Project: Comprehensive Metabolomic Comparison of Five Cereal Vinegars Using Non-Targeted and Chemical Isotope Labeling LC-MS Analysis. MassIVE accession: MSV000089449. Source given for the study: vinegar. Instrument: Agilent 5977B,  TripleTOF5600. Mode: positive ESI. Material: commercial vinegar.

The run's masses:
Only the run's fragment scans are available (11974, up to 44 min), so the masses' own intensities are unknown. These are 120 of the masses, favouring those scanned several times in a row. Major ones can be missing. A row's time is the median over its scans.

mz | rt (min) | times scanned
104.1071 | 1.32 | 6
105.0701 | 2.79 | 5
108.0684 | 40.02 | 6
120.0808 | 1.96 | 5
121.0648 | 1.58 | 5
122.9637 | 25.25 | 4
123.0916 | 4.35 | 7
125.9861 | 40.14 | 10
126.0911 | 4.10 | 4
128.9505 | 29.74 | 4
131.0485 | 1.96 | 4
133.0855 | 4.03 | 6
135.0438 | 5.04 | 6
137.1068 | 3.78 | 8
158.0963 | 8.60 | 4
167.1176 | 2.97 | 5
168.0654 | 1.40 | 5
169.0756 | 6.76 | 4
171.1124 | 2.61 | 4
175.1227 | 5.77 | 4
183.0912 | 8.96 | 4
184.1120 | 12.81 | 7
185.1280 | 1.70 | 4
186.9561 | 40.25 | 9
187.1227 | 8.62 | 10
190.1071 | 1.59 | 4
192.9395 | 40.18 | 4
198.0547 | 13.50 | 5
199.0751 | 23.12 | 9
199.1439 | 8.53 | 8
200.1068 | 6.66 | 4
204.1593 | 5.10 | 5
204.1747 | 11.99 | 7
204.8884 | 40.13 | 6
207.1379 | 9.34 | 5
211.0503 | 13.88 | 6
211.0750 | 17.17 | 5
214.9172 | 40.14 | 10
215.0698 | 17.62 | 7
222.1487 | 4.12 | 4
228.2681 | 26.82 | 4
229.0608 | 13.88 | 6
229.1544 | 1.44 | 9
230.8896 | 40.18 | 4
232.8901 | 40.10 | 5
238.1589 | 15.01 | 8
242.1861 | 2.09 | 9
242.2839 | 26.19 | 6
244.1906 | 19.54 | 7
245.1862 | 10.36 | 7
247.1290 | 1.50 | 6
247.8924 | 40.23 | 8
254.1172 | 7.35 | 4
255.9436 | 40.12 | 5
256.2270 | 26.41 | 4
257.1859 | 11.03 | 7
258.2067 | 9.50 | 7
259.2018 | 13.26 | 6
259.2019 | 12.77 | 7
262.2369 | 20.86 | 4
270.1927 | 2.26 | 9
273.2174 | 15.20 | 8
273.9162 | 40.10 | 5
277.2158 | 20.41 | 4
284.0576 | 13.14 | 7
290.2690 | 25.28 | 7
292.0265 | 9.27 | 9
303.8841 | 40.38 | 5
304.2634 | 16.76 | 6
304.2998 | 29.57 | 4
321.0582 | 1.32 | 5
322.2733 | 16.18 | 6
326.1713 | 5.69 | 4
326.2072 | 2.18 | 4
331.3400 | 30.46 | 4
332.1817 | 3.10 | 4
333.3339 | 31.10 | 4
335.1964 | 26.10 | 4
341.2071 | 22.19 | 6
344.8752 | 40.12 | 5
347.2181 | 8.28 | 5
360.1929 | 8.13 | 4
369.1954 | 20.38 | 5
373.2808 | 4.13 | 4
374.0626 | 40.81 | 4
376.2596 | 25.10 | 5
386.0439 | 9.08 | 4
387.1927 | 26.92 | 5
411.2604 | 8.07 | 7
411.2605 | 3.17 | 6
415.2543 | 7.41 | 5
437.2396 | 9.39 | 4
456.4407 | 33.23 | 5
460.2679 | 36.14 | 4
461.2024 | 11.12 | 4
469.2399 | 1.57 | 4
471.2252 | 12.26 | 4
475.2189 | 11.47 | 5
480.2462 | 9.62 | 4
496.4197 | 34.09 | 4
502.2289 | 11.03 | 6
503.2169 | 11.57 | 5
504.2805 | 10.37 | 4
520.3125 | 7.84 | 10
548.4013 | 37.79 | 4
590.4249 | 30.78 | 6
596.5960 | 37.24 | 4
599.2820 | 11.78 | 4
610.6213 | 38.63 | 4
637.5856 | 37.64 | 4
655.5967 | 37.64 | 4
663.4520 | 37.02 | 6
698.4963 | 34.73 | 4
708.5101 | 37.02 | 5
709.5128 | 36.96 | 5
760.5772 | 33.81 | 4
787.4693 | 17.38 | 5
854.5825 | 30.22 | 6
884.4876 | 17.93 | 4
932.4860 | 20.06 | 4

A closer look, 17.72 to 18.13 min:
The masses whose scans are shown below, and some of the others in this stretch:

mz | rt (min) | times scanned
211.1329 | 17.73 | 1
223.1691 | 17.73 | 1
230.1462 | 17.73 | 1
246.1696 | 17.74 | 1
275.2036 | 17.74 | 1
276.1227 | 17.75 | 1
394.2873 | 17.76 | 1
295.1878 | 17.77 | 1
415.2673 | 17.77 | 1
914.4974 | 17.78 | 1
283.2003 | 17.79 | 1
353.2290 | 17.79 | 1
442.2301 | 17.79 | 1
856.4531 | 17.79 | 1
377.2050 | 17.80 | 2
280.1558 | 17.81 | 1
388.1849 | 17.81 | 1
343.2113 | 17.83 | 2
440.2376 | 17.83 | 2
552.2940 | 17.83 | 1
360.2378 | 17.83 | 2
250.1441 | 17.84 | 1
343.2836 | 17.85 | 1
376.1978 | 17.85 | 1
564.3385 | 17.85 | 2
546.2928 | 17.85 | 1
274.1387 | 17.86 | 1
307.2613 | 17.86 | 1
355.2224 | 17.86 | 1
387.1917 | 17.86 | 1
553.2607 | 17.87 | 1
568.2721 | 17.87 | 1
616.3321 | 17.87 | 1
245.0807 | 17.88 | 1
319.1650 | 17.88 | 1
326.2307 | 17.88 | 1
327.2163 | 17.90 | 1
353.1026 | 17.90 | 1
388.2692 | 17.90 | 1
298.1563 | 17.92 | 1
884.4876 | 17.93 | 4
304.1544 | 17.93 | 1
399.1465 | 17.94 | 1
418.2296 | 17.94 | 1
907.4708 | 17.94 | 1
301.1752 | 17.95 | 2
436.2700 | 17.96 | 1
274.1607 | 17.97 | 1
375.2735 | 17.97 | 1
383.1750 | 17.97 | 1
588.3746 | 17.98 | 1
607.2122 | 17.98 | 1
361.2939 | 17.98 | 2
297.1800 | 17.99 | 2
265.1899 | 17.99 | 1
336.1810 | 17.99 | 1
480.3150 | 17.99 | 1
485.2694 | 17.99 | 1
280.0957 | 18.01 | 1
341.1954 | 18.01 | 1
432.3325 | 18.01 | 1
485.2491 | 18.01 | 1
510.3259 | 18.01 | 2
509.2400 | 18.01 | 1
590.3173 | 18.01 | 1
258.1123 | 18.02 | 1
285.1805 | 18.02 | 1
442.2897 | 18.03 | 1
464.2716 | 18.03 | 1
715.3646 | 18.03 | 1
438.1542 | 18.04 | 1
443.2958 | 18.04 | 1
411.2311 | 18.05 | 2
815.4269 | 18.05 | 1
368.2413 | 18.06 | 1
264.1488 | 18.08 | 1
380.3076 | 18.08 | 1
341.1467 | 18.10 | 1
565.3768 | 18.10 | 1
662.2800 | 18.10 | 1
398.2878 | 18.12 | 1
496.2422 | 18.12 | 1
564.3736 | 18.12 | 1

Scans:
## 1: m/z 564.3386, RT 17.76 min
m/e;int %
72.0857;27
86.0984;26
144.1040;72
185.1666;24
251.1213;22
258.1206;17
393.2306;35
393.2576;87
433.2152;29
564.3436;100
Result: Ion formula C28H46N5O7+; adduct and structure open. A better scan would help confirm this.

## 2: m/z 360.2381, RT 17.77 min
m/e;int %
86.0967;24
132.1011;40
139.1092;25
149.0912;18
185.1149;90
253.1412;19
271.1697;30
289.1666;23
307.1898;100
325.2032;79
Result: Precursor loses H2O + NH3 to 325.2032. Low-mass fragments fit 149.0912 C5H13N2O3+, 86.0967 C5H12N+. Commonly read as 86.0967 (leucine or isoleucine immonium), though other structures fit.

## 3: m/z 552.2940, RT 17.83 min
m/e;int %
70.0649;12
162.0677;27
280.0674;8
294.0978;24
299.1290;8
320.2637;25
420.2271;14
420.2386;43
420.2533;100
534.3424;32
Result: Precursor loses C5H8O4 to 420.2533. Low-mass fragments fit 70.0649 C4H8N+.

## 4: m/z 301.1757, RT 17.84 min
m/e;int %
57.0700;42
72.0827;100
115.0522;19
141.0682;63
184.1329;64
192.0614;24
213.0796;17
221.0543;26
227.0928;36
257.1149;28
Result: Best ion formula, uncertain: C14H25N2O5+. This spectrum alone may not be enough to confirm it.

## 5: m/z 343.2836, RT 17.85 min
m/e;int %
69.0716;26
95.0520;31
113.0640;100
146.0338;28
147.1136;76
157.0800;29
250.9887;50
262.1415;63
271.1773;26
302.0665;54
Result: Best ion formula, uncertain: C20H39O4+. Much of the strong signal is not assigned to this ion.

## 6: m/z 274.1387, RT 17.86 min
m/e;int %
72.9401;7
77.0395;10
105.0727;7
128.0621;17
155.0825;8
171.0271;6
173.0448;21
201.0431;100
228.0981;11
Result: Precursor loses C2H6O to 228.0981. Low-mass fragments fit 77.0395 C6H5+.

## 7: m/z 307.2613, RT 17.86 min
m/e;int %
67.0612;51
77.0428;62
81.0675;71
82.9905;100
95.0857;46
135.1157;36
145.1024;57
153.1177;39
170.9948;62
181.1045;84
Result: Low-mass fragments fit 95.0857 C7H11+.

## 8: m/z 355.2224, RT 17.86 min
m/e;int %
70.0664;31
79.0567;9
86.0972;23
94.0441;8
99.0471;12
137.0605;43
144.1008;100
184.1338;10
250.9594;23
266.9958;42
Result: Low-mass fragments fit 86.0972 C5H12N+. Commonly read as 86.0972 (leucine or isoleucine immonium), though other structures fit.

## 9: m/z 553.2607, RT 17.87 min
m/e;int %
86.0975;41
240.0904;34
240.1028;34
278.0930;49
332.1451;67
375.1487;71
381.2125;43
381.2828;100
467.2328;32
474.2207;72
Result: Low-mass fragments fit 86.0975 C5H12N+. Commonly read as 86.0975 (leucine or isoleucine immonium), though other structures fit.

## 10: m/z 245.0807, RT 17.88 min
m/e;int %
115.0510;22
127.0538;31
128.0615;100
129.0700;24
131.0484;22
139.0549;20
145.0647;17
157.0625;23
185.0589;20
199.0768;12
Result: Best formula C14H12O4 as [M+H]+; not identified further.
Peaks:
- 127.0538: C10H7+ (C4H6O4 lost)
- 128.0615: C10H8+•
- 129.0700: C10H9+ (C4H4O4 lost)
- 131.0484: C9H7O+ (C5H6O3 lost)
- 139.0549: C11H7+ (C3H6O4 lost)
- 145.0647: C10H9O+ (C4H4O3 lost)
- 185.0589: C12H9O2+ (C2H4O2 lost)
- 199.0768: C13H11O2+ (CH2O2 lost)

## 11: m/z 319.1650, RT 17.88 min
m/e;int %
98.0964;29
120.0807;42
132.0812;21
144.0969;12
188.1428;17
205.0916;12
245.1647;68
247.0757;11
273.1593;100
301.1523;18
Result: Likely formula C17H22N2O4 ([M+H]+, ion C17H23N2O4+). Estimated probability 0.95. Likely class: Carboxylic acids and derivatives.
Peaks:
- 98.0964: C6H12N+
- 120.0807: C8H10N+ (C9H13NO4 lost)
- 132.0812: C9H10N+ (C8H13NO4 lost)
- 188.1428: C13H18N+ (C4H5NO4 lost)
- 245.1647: C15H21N2O+ (C2H2O3 lost)
- 273.1593: C16H21N2O2+ (CH2O2 lost)

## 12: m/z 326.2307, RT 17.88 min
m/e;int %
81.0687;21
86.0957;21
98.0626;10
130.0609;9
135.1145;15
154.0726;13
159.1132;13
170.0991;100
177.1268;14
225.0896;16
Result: Low-mass fragments fit 86.0957 C5H12N+. Commonly read as 86.0957 (leucine or isoleucine immonium), though other structures fit.

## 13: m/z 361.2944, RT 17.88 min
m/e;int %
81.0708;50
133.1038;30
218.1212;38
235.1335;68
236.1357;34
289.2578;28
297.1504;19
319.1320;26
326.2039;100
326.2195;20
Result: Low-mass fragments fit 81.0708 C6H9+.

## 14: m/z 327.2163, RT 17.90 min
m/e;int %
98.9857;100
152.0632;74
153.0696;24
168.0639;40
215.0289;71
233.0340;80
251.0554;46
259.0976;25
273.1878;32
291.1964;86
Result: Precursor loses 2 H2O to 291.1964.

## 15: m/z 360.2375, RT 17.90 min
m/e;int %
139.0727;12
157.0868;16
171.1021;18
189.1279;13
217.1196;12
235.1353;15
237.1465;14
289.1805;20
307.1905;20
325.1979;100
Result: Best ion formula, uncertain: C18H34NO6+. This spectrum alone may not be enough to confirm it.

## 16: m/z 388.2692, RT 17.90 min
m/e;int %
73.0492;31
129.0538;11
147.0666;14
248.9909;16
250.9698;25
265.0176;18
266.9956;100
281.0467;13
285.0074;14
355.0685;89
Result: Reads as siloxane background ion. Estimated probability 0.95.

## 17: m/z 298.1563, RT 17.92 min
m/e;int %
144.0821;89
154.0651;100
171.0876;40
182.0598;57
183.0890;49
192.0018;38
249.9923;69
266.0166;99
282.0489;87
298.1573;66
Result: Low-mass fragments fit 144.0821 C10H10N+.

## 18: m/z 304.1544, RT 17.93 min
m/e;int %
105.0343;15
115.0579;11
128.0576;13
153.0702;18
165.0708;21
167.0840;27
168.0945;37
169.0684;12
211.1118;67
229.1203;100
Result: Best ion formula, uncertain: C17H22NO4+. Estimated probability 0.79.
Peaks:
- 105.0343: C7H5O+ (C10H17NO3 lost)
- 153.0702: C12H9+ (C5H13NO4 lost)
- 165.0708: C13H9+
- 168.0945: C13H12+•
- 211.1118: C15H15O+ (C2H7NO3 lost)

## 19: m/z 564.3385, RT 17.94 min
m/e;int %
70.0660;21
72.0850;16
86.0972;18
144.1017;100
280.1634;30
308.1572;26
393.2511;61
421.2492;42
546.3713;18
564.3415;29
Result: Likely formula C28H45N5O7 ([M+H]+, ion C28H46N5O7+). Estimated probability 0.91.
Peaks:
- 70.0660: C4H8N+
- 86.0972: C5H12N+
- 144.1017: C7H14NO2+
- 308.1572: C10H22N5O6+
- 393.2511: C20H33N4O4+ (C8H13NO3 lost)
- 421.2492: C26H33N2O3+
- 564.3415: precursor

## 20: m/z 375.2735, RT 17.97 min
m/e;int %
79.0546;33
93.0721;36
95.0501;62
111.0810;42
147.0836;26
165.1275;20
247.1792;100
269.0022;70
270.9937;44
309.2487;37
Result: Low-mass fragments fit 95.0501 C6H7O+, 79.0546 C6H7+.

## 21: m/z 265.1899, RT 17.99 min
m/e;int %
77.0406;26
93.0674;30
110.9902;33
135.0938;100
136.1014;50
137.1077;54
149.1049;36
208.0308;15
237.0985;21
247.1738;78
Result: Low-mass fragments fit 137.1077 C8H13N2+.

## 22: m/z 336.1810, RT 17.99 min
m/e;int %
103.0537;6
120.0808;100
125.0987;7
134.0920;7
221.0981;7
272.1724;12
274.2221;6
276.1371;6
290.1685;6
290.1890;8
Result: Likely formula C18H25NO5 ([M+H]+, ion C18H26NO5+). Estimated probability 0.95.
Peaks:
- 103.0537: C8H7+
- 120.0808: C8H10N+
Candidates for C18H25NO5 [M+H]+, with the chance of each:
- 9-[[(1S)-1-carboxy-2-phenylethyl]amino]-9-oxononanoic acid, O=C(O)CCCCCCCC(=O)NC(Cc1ccccc1)C(=O)O (in silico), p=0.17
- not listed, p=0.83

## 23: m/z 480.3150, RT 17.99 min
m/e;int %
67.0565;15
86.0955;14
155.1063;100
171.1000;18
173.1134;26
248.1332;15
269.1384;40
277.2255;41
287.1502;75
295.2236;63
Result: Ion formula C23H46NO9+; adduct and structure open.

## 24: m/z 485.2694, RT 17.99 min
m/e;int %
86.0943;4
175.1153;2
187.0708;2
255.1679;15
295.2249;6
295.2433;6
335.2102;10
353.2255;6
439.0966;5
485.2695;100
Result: Ion formula C23H42NaO9+; adduct and structure open. Another ion of the same compound would help confirm this.

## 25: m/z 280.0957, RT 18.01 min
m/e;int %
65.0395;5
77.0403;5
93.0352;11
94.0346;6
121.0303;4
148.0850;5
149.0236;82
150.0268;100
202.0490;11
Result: Best ion formula, uncertain: C17H14NO3+.

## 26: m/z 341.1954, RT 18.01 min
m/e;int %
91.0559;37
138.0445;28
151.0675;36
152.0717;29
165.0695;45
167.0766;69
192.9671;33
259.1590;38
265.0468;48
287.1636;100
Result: Precursor loses 3 H2O to 287.1636. Low-mass fragments fit 152.0717 C8H10NO2+.

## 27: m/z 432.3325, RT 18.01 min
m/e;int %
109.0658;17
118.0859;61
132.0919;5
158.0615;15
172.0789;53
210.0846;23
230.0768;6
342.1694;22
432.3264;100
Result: Low-mass fragments fit 118.0859 C5H12NO2+, 109.0658 C7H9O+.

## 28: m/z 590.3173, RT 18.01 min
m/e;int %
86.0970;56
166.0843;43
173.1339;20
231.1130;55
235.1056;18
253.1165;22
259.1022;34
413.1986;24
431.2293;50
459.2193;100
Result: Low-mass fragments fit 173.1339 C13H17+, 86.0970 C5H12N+. Commonly read as 86.0970 (leucine or isoleucine immonium), though other structures fit.

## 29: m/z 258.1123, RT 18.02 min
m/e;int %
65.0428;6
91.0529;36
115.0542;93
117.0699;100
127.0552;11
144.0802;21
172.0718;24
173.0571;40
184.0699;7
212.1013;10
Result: Low-mass fragments fit 127.0552 C10H7+, 117.0699 C9H9+, 115.0542 C9H7+.

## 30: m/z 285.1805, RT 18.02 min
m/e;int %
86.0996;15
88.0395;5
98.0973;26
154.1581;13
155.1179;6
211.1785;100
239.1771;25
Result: Likely formula C14H24N2O4 ([M+H]+, ion C14H25N2O4+).

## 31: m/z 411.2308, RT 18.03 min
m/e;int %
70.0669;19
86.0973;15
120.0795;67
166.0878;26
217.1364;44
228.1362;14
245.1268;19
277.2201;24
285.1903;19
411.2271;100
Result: Low-mass fragments fit 86.0973 C5H12N+. Commonly read as 86.0973 (leucine or isoleucine immonium), though other structures fit.

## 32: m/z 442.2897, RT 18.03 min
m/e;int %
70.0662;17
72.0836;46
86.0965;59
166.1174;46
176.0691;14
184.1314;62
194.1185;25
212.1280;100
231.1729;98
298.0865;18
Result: Best ion formula, uncertain: C22H40N3O6+. Estimated probability 0.62.
Peaks:
- 70.0662: C4H8N+
- 86.0965: C5H12N+
- 194.1185: C11H16NO2+
- 212.1280: C11H18NO3+
- 231.1729: C14H21N3+•

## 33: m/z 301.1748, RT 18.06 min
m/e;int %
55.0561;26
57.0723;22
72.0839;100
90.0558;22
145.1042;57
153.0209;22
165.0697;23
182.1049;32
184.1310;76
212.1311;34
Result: Low-mass fragments fit 90.0558 C3H8NO2+.

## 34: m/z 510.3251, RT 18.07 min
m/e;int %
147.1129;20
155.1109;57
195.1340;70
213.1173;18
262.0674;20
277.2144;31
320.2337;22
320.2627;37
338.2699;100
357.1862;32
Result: Low-mass fragments fit 147.1129 C6H15N2O2+.

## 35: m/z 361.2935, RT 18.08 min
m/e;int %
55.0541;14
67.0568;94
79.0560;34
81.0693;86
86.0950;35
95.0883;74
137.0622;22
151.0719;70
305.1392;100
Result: Low-mass fragments fit 81.0693 C6H9+, 55.0541 C4H7+.

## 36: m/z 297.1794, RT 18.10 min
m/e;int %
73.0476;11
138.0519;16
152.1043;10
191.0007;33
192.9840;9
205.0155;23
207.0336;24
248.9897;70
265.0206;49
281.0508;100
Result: Reads as siloxane background ion. Estimated probability 0.95.

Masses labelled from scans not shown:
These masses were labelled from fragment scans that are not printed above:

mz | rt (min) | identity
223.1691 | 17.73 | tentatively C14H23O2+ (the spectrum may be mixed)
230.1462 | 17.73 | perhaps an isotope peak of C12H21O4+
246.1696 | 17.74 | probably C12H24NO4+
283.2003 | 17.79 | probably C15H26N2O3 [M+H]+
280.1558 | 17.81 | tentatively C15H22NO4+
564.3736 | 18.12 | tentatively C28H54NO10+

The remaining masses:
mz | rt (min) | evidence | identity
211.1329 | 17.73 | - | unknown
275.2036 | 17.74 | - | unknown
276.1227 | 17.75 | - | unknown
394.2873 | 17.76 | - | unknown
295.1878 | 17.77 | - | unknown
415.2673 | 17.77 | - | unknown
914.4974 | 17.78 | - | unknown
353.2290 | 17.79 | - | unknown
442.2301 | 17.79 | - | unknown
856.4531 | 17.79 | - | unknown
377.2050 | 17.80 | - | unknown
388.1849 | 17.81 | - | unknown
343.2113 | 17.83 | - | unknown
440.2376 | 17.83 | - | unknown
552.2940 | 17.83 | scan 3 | unknown
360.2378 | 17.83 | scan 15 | tentatively C18H34NO6+
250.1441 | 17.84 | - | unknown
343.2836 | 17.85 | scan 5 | tentatively C20H39O4+ (the spectrum may be mixed)
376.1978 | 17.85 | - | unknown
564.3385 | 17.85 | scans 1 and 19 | probably C28H45N5O7 [M+H]+
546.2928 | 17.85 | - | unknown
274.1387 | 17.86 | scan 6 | unknown
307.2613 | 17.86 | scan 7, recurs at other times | unknown (perhaps background, or a peak's tail)
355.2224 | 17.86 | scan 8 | unknown
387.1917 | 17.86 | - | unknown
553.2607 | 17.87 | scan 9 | unknown
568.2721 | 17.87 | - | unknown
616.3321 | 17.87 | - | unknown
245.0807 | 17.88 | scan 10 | probably C14H12O4 [M+H]+
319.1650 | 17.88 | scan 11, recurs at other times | probably C17H22N2O4 [M+H]+ (perhaps background, or a peak's tail)
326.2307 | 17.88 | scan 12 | unknown
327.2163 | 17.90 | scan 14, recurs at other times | unknown (perhaps background, or a peak's tail)
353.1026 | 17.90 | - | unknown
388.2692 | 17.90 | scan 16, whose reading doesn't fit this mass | unknown
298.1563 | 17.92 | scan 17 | unknown
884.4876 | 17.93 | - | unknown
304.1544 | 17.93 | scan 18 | tentatively C17H22NO4+
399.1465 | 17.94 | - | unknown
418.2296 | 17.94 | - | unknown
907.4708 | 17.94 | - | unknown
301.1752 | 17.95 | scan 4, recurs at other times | tentatively C14H25N2O5+ (perhaps background, or a peak's tail)
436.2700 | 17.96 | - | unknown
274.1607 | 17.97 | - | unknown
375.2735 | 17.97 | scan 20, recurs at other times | unknown (perhaps background, or a peak's tail)
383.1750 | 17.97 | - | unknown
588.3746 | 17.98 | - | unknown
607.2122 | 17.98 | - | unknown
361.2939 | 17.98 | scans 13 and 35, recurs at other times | unknown (perhaps background, or a peak's tail)
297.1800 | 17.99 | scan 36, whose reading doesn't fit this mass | unknown
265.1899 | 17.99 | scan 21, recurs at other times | unknown (perhaps background, or a peak's tail)
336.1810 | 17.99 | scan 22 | probably C18H25NO5 [M+H]+
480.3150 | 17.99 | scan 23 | probably C23H46NO9+
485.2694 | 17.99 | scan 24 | probably C23H42NaO9+
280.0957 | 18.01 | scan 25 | tentatively C17H14NO3+
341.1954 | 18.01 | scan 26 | unknown
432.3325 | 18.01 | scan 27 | unknown
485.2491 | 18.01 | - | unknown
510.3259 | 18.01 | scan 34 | unknown
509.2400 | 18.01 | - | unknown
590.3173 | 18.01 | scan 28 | unknown
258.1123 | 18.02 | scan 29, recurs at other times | unknown (perhaps background, or a peak's tail)
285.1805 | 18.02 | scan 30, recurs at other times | probably C14H24N2O4 [M+H]+ (perhaps background, or a peak's tail)
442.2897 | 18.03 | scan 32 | tentatively C22H40N3O6+
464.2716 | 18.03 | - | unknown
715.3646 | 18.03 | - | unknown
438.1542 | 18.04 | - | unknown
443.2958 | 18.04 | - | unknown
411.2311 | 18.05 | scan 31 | unknown
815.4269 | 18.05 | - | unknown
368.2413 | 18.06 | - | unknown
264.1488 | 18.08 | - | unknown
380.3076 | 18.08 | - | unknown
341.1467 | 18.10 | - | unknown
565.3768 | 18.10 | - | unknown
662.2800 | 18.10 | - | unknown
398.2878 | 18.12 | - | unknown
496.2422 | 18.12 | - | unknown